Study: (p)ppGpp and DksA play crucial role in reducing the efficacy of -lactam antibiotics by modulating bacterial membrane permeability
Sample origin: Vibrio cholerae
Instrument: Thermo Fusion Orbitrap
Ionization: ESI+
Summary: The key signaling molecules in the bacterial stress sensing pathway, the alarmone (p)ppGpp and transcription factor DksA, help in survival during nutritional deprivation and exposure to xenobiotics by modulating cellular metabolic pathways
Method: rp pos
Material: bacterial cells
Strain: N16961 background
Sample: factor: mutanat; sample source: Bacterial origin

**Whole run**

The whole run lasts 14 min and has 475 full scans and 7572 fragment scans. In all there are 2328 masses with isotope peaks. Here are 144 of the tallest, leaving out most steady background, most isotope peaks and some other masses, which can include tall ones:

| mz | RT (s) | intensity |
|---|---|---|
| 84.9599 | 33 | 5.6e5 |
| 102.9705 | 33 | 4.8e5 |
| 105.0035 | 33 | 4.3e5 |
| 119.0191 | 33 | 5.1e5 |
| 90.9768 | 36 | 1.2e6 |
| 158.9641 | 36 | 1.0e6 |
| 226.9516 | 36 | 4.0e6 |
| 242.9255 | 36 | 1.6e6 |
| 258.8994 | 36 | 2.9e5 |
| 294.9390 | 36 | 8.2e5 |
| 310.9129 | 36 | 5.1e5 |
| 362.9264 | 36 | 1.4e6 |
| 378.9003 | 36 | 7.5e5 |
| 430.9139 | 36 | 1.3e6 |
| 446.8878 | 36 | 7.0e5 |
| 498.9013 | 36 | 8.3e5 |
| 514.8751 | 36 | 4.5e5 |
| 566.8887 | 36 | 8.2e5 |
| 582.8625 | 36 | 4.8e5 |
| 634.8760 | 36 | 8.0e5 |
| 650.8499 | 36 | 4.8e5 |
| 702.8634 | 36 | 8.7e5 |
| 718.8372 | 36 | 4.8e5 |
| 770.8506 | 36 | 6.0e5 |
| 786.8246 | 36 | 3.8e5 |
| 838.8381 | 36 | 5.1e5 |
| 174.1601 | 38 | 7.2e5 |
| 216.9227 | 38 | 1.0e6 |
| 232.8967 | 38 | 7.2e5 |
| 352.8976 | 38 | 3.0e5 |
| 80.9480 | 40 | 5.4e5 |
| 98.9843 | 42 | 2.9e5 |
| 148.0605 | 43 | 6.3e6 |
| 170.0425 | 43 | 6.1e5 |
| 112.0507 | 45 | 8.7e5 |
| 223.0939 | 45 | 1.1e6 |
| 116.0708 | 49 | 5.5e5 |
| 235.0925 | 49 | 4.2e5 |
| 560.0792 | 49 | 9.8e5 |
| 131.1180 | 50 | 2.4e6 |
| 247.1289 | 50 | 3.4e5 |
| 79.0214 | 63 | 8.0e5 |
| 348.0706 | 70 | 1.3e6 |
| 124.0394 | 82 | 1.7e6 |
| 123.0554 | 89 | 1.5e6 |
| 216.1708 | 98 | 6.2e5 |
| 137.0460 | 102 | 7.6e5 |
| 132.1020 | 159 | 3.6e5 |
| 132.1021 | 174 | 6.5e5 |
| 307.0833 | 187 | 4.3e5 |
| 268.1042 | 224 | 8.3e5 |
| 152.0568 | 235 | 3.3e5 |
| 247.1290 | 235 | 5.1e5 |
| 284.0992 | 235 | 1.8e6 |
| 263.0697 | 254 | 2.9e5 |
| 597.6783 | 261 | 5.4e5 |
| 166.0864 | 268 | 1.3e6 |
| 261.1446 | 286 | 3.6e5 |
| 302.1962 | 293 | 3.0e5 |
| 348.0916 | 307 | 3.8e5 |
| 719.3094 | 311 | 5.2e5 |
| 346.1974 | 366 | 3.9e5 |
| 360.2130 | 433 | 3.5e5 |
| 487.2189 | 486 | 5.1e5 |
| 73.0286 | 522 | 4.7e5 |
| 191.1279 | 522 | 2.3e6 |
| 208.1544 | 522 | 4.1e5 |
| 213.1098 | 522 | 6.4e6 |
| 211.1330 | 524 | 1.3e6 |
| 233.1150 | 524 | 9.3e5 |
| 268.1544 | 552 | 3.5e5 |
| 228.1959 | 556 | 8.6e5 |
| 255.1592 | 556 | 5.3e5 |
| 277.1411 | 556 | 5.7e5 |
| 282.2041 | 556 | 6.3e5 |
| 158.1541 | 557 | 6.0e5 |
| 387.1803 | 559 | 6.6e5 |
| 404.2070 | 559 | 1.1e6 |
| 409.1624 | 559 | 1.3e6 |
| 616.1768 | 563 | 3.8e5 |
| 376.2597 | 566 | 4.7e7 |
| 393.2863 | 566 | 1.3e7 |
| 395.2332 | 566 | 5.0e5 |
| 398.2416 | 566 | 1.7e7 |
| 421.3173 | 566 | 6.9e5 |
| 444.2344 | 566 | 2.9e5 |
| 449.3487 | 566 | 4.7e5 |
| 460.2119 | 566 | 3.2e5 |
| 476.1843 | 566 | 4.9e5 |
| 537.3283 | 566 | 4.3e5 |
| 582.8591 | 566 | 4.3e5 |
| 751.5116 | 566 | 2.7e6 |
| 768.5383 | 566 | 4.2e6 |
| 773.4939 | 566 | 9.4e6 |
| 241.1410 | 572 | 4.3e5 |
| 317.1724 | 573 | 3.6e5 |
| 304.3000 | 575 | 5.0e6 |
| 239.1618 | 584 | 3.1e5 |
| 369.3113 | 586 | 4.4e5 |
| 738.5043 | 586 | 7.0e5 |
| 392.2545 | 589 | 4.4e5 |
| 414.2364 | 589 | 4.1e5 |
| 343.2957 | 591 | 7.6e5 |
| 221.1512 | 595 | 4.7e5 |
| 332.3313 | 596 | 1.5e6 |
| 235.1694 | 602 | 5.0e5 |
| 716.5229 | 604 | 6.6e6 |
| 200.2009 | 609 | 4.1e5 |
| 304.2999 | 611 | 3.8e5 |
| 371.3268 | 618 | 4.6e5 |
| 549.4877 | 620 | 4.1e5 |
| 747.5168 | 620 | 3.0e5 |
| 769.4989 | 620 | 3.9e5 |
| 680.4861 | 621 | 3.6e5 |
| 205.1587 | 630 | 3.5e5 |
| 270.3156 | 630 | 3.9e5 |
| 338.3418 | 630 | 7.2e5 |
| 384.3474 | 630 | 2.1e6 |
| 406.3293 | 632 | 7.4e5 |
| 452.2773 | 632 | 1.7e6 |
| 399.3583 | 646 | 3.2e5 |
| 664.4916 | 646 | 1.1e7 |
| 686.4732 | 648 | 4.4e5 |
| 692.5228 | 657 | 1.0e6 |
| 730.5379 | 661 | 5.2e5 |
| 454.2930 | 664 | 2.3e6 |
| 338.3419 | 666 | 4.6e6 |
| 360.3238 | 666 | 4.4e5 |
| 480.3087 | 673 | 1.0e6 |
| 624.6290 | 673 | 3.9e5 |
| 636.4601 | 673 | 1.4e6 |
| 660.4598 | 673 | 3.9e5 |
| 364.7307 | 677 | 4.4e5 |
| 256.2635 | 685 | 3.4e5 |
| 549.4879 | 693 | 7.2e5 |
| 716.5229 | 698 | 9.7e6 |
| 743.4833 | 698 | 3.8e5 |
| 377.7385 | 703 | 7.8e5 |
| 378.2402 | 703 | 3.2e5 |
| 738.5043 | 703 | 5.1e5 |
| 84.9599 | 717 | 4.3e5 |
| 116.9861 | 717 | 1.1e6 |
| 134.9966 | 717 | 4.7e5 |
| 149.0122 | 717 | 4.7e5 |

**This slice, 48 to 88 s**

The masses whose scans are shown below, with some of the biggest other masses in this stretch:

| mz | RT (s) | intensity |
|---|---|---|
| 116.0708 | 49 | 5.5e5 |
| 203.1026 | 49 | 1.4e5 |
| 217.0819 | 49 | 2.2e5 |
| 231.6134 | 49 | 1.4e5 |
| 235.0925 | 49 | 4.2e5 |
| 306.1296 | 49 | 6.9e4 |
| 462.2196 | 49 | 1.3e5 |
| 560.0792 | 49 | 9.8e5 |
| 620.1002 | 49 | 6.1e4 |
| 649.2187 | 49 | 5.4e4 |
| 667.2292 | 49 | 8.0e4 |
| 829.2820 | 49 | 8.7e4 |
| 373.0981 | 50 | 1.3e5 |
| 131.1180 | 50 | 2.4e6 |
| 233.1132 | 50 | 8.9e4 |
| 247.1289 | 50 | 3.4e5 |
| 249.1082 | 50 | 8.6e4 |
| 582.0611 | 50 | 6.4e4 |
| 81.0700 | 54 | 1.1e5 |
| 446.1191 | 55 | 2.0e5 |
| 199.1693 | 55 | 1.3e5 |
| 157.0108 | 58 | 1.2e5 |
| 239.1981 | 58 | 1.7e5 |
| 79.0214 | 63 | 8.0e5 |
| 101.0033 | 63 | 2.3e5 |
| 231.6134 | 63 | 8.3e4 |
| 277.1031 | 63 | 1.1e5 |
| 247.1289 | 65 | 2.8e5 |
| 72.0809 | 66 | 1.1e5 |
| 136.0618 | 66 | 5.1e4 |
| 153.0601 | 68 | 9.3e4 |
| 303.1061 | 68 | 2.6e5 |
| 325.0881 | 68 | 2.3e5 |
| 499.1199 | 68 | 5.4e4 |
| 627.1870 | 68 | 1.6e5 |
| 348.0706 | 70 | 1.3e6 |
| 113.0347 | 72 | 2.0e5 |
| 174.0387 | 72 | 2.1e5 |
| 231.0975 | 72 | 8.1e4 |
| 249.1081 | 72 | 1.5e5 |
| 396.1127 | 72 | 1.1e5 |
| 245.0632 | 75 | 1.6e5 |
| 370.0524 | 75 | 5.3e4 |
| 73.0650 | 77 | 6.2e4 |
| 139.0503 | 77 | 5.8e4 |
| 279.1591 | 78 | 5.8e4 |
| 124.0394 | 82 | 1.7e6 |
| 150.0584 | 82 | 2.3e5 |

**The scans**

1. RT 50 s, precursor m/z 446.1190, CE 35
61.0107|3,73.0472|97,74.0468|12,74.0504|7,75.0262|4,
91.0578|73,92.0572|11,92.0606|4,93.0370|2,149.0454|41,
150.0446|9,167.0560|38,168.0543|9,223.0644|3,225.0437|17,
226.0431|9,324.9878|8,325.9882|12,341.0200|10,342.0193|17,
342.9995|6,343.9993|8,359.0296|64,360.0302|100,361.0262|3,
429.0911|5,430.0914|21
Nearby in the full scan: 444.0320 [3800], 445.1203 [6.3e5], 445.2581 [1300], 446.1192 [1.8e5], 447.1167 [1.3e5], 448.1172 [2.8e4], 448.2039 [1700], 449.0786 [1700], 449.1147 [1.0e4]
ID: Likely siloxane background ion. Estimated probability 0.95.

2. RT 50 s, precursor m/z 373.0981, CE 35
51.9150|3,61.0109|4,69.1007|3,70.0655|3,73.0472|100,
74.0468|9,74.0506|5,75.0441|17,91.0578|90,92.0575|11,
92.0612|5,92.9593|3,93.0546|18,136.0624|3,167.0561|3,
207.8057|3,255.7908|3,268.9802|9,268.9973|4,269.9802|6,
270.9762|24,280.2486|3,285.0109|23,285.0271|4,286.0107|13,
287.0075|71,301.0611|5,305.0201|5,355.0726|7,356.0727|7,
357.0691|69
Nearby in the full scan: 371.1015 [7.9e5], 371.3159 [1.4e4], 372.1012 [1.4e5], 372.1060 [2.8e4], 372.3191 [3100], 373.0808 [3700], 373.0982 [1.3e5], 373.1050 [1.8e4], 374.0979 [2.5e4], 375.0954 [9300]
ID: Likely siloxane background ion. Estimated probability 0.95.

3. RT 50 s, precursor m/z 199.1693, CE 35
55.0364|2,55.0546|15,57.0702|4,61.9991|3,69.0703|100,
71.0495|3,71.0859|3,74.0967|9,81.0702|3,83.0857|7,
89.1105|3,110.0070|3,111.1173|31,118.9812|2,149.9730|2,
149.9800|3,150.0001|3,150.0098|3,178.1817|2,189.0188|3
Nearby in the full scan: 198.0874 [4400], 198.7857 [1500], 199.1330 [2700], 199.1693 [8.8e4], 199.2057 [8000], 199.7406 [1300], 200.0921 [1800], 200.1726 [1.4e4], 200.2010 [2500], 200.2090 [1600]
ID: Likely formula C12H22O2 ([M+H]+, ion C12H23O2+). Estimated probability 0.87.
Peaks:
- 55.0546 C4H7+
- 69.0703 C5H9+
- 83.0857 C6H11+
- 111.1173 C8H15+

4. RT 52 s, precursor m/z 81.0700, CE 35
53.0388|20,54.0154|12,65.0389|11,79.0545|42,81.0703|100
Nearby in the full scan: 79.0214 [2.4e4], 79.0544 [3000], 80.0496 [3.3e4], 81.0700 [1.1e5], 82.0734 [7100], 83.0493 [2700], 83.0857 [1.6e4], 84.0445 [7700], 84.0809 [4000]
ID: Ion formula C6H9+; adduct and structure open. A better scan would help confirm this.

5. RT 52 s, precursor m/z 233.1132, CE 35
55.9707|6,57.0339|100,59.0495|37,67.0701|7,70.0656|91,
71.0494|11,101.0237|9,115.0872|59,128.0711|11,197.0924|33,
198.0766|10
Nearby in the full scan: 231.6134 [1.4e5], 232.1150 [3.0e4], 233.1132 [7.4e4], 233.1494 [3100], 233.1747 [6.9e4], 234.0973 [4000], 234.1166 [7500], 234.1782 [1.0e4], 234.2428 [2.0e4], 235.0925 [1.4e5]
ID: Likely formula C9H16N2O5 ([M+H]+, ion C9H17N2O5+). Estimated probability 0.74. Class: Carboxylic acids and derivatives. The spectrum may be mixed.
Peaks:
- 57.0339 C3H5O+
- 59.0495 C3H7O+
- 70.0656 C4H8N+
- 71.0494 C4H7O+
- 101.0237 C4H5O3+
- 115.0872 C5H11N2O+
- 128.0711 C6H10NO2+
- 197.0924 C9H13N2O3+
- 198.0766 C9H12NO4+
Chance of each structure for C9H16N2O5 [M+H]+:
- N2-Succinyl-ornithine, NCCCC(NC(=O)CCC(=O)O)C(=O)O 0.10
- none of these 0.90

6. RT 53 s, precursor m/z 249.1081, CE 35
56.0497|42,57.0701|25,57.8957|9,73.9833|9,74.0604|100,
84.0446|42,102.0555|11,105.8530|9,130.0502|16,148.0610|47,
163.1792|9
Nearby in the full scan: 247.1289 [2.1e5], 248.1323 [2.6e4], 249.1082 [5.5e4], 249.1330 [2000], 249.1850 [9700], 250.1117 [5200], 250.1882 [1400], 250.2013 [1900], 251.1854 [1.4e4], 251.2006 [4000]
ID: Likely Thr-Glu, CC(O)C(N)C(=O)NC(CCC(=O)O)C(=O)O or a close isomer (C9H16N2O6, [M+H]+). Estimated probability 0.71. Class: Carboxylic acids and derivatives.
Peaks:
- 56.0497 C3H6N+
- 57.0701 C4H9+
- 74.0604 C3H8NO+
- 84.0446 C4H6NO+
- 102.0555 C4H8NO2+
- 130.0502 C5H8NO3+
- 148.0610 C5H10NO4+

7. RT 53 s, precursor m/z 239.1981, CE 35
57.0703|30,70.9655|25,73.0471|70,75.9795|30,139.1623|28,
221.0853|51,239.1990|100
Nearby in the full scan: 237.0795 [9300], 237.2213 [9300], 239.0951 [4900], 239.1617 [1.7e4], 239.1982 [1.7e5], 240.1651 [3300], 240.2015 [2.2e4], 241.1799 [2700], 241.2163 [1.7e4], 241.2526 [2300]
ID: Likely siloxane background ion. A better scan would help confirm this. Estimated probability 0.93.

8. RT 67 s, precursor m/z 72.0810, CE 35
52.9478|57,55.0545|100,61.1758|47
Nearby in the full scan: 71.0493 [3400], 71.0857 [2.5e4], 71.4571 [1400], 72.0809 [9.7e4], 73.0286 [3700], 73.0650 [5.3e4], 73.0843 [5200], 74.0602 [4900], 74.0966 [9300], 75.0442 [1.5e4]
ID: Ion formula C4H10N+; adduct and structure open. May be an in-source fragment. Much of the strong signal is not assigned to this ion.

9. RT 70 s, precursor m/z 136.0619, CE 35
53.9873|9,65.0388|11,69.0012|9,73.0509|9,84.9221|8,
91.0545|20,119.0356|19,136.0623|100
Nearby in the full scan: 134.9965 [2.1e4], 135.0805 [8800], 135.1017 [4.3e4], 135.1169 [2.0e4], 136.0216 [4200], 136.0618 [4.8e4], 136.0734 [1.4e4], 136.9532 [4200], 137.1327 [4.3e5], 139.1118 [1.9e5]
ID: Ion formula C5H6N5+; adduct and structure open. May be an in-source fragment.

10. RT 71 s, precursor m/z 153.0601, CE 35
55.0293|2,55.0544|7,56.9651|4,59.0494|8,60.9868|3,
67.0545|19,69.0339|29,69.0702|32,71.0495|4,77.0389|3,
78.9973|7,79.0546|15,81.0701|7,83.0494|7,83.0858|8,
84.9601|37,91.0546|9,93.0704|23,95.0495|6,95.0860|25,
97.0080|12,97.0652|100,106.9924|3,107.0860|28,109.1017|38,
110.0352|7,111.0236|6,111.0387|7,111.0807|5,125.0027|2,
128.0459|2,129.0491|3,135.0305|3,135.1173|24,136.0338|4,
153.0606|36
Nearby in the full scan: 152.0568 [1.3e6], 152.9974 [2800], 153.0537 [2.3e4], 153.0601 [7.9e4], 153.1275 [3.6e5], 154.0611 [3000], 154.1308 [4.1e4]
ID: Ion formula C5H6N5O+; adduct and structure open. The selected precursor is its M+1 isotope peak. The spectrum may be mixed.

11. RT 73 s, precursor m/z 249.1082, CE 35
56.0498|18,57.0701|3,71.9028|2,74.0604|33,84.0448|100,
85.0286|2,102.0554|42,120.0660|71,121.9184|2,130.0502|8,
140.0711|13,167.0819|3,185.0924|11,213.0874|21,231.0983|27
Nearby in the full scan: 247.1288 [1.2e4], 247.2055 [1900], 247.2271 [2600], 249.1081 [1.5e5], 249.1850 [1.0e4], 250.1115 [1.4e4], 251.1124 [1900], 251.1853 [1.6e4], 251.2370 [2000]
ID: Likely gamma-glutamylthreonine, CC(O)C(NC(=O)CCC(N)C(=O)O)C(=O)O (C9H16N2O6, [M+H]+). Estimated probability 0.76. Class: Carboxylic acids and derivatives.
Peaks:
- 56.0498 C3H6N+
- 74.0604 C3H8NO+
- 84.0448 C4H6NO+
- 102.0554 C4H8NO2+
- 120.0660 C4H10NO3+
- 130.0502 C5H8NO3+
- 140.0711 C7H10NO2+
- 185.0924 C8H13N2O3+
- 213.0874 C9H13N2O4+
- 231.0983 C9H15N2O5+
Chance of each structure for C9H16N2O6 [M+H]+:
- gamma-glutamylthreonine, CC(O)C(NC(=O)CCC(N)C(=O)O)C(=O)O 0.76
- none of these 0.24

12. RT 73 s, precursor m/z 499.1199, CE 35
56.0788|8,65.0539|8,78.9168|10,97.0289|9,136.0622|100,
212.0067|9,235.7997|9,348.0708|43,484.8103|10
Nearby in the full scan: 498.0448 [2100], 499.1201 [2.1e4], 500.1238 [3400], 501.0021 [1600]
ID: Low-mass fragments fit 136.0622 C5H6N5+, 97.0289 C5H5O2+. Often a marker: 136.0622 (protonated adenine); isomers are possible.

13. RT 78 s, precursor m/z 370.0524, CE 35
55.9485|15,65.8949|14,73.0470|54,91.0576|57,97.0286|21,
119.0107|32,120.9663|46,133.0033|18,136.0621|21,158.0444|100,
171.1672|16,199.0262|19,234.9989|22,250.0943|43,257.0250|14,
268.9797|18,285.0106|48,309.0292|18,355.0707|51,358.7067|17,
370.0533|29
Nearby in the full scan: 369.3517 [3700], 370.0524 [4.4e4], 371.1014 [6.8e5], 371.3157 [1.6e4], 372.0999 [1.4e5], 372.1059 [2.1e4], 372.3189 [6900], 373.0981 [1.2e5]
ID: [M+Na]+ of C10H14N5O7P; best candidate, uncertain: adenosine 5'-monophosphate, Nc1ncnc2c1ncn2C1OC(COP(=O)(O)O)C(O)C1O.

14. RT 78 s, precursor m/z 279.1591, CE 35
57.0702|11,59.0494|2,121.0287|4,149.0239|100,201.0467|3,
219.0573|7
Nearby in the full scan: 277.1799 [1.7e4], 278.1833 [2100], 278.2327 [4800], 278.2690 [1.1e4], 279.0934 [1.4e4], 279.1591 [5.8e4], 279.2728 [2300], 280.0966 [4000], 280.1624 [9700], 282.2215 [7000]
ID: Likely Dibutyl phthalate, CCCCOC(=O)c1ccccc1C(=O)OCCCC or a close isomer (C16H22O4, [M+H]+). Estimated probability 0.82. Class: Benzene and substituted derivatives.
Peaks:
- 57.0702 C4H9+
- 149.0239 C8H5O3+

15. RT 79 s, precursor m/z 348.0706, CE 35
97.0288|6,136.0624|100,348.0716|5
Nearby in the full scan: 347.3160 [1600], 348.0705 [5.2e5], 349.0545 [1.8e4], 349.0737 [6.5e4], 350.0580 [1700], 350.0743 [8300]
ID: Elutes with scan 13, and the two masses fit one molecule, C10H14N5O7P, as [M+Na]+ there and [M+H]+ here. Tentatively adenosine 5'-monophosphate, Nc1ncnc2c1ncn2C1OC(COP(=O)(O)O)C(O)C1O or a related isomer (C10H14N5O7P, [M+H]+). A better scan would help confirm this. Estimated probability 0.59.
Peaks:
- 97.0288 C5H5O2+
- 136.0624 C5H6N5+
- 348.0716 precursor
Chance of each structure for C10H14N5O7P [M+H]+:
- adenosine 5'-monophosphate, Nc1ncnc2c1ncn2C1OC(COP(=O)(O)O)C(O)C1O 0.37
- 2'-Adenylic acid, Nc1ncnc2c1ncn2C1OC(CO)C(O)C1OP(=O)(O)O 0.14
- 7-(5-O-phosphono-ribofuranosyl)-7H-purin-2-amine, N=c1nc2ncn(C3OC(COP(=O)(O)O)C(O)C3O)c2c[nH]1 0.04
- 3'-AMP, Nc1ncnc2c1ncn2C1OC(CO)C(OP(=O)(O)O)C1O 0.04
- Alpha-adenosine monophosphate, Nc1ncnc2ncn(C3OC(COP(=O)(O)O)C(O)C3O)c12 0.03
- none of these 0.38

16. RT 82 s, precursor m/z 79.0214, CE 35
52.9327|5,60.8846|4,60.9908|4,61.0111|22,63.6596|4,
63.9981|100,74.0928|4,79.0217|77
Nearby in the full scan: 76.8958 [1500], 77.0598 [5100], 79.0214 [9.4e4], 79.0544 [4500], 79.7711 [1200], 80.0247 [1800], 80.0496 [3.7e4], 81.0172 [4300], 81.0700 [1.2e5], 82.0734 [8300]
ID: Likely Dimethyl sulfoxide, C[S+](C)[O-] or a close isomer (C2H6OS, [M+H]+). Estimated probability 0.84.
Peaks:
- 61.0111 C2H5S+
- 79.0217 precursor
Chance of each structure for C2H6OS [M+H]+:
- Dimethyl sulfoxide, C[S+](C)[O-] 0.39
- 2-Mercaptoethanol, OCCS 0.13
- none of these 0.48

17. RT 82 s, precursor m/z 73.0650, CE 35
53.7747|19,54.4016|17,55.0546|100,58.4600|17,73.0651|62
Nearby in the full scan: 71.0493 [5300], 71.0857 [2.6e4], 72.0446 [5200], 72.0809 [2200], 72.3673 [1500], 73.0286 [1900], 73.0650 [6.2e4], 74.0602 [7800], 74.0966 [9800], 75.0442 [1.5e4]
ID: Ion formula C4H9O+; adduct and structure open. A better scan would help confirm this. Estimated probability 0.98.
Peaks:
- 55.0546 C4H7+
- 73.0651 precursor
Chance of each structure for C4H8O [M+H]+:
- 2-methylpropanal, CC(C)C=O 0.13
- Butanone, CCC(C)=O 0.07
- Butanal, CCCC=O 0.03
- none of these 0.77

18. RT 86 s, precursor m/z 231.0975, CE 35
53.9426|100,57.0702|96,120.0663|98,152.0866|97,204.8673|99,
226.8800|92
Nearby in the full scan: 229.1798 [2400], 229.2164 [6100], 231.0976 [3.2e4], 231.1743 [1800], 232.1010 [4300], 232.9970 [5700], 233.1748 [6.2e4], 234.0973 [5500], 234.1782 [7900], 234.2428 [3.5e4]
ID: This mass peaks at the same time as that of scan 11, and the two masses fit one molecule, C9H16N2O6, as [M+H]+ there and [M+H-H2O]+ here. So this ion is probably C9H15N2O5+.

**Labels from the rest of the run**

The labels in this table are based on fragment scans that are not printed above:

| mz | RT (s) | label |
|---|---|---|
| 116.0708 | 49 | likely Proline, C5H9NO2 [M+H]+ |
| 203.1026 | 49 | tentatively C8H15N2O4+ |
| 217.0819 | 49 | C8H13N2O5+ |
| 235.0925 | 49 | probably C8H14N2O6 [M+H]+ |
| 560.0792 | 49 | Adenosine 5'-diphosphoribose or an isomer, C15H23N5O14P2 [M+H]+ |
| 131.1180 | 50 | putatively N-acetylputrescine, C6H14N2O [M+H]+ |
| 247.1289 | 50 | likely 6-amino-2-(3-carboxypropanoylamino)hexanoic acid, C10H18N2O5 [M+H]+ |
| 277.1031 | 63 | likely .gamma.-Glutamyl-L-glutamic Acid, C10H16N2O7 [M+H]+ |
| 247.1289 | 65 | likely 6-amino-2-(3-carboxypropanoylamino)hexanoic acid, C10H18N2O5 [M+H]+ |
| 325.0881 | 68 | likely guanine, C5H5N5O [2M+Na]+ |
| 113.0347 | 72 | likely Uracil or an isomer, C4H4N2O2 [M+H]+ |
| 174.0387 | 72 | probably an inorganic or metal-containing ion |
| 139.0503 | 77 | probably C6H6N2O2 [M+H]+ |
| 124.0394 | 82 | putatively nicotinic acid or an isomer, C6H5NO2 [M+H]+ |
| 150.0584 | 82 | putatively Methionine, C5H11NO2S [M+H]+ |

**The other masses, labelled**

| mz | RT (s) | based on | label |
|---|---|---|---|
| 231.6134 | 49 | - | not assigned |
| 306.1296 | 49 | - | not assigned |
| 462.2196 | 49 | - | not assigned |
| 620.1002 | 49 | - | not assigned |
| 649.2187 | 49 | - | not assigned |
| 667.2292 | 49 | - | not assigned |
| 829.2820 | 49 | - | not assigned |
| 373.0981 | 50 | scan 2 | probably a siloxane background ion |
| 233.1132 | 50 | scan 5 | probably C9H16N2O5 [M+H]+ (the spectrum may be mixed) |
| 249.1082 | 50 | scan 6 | likely Thr-Glu or an isomer, C9H16N2O6 [M+H]+ |
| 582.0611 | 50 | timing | probably [M+Na]+ of the molecule that gives 560.0792 (Adenosine 5'-diphosphoribose or an isomer) |
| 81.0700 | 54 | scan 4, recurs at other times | probably C6H9+ (perhaps background, or a peak's tail) |
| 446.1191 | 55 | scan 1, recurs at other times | probably a siloxane background ion (perhaps background, or a peak's tail) |
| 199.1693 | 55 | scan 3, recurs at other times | probably C12H22O2 [M+H]+ (perhaps background, or a peak's tail) |
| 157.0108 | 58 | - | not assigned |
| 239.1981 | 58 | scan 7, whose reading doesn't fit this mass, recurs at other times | not assigned (perhaps background, or a peak's tail) |
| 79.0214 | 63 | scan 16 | likely Dimethyl sulfoxide or an isomer, C2H6OS [M+H]+, usually a lab contaminant |
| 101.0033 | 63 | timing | probably [M+Na]+ of the molecule that gives 79.0214 (likely Dimethyl sulfoxide or an isomer), usually a lab contaminant |
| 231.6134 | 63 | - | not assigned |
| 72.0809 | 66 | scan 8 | probably C4H10N+ (the spectrum may be mixed) |
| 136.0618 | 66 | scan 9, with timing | C5H6N5+, probably an in-source fragment of the molecule that gives 348.0706 (tentatively adenosine 5'-monophosphate or an isomer) |
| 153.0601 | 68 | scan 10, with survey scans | probably an isotope peak of 152.0568 |
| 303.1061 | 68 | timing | probably [2M+H]+ of the molecule that gives 325.0881 (likely guanine) |
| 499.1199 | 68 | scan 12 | not assigned |
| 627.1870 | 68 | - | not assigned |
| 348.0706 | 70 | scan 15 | tentatively adenosine 5'-monophosphate or an isomer, C10H14N5O7P [M+H]+ |
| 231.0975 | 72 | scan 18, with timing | probably [M+H-H2O]+ of the molecule that gives 249.1081 (likely gamma-glutamylthreonine) |
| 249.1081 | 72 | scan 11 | likely gamma-glutamylthreonine, C9H16N2O6 [M+H]+ |
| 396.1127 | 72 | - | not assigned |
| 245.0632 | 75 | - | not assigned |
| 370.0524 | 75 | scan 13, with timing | probably [M+Na]+ of the molecule that gives 348.0706 (tentatively adenosine 5'-monophosphate or an isomer) |
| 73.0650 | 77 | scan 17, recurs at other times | probably C4H9O+ (perhaps background, or a peak's tail) |
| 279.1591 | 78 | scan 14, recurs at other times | likely Dibutyl phthalate or an isomer, C16H22O4 [M+H]+, usually a lab contaminant (perhaps background, or a peak's tail) |

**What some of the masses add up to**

- At 49 s, 2 masses probably come from one molecule, Adenosine 5'-diphosphoribose or an isomer (C15H23N5O14P2): 560.0792 [M+H]+ and 582.0611 [M+Na]+.
- At 63 s, 2 masses probably come from one molecule, likely Dimethyl sulfoxide or an isomer (C2H6OS), usually a lab contaminant: 79.0214 [M+H]+ and 101.0033 [M+Na]+.
- At 68 s, 2 masses probably come from one molecule, likely guanine (C5H5N5O): 325.0881 [2M+Na]+ and 303.1061 [2M+H]+.
- At 70 s, 3 masses probably come from one molecule, tentatively adenosine 5'-monophosphate or an isomer (C10H14N5O7P): 348.0706 [M+H]+, 370.0524 [M+Na]+ and 136.0618 fragment.
- At 72 s, 2 masses probably come from one molecule, likely gamma-glutamylthreonine (C9H16N2O6): 249.1081 [M+H]+ and 231.0975 [M+H-H2O]+.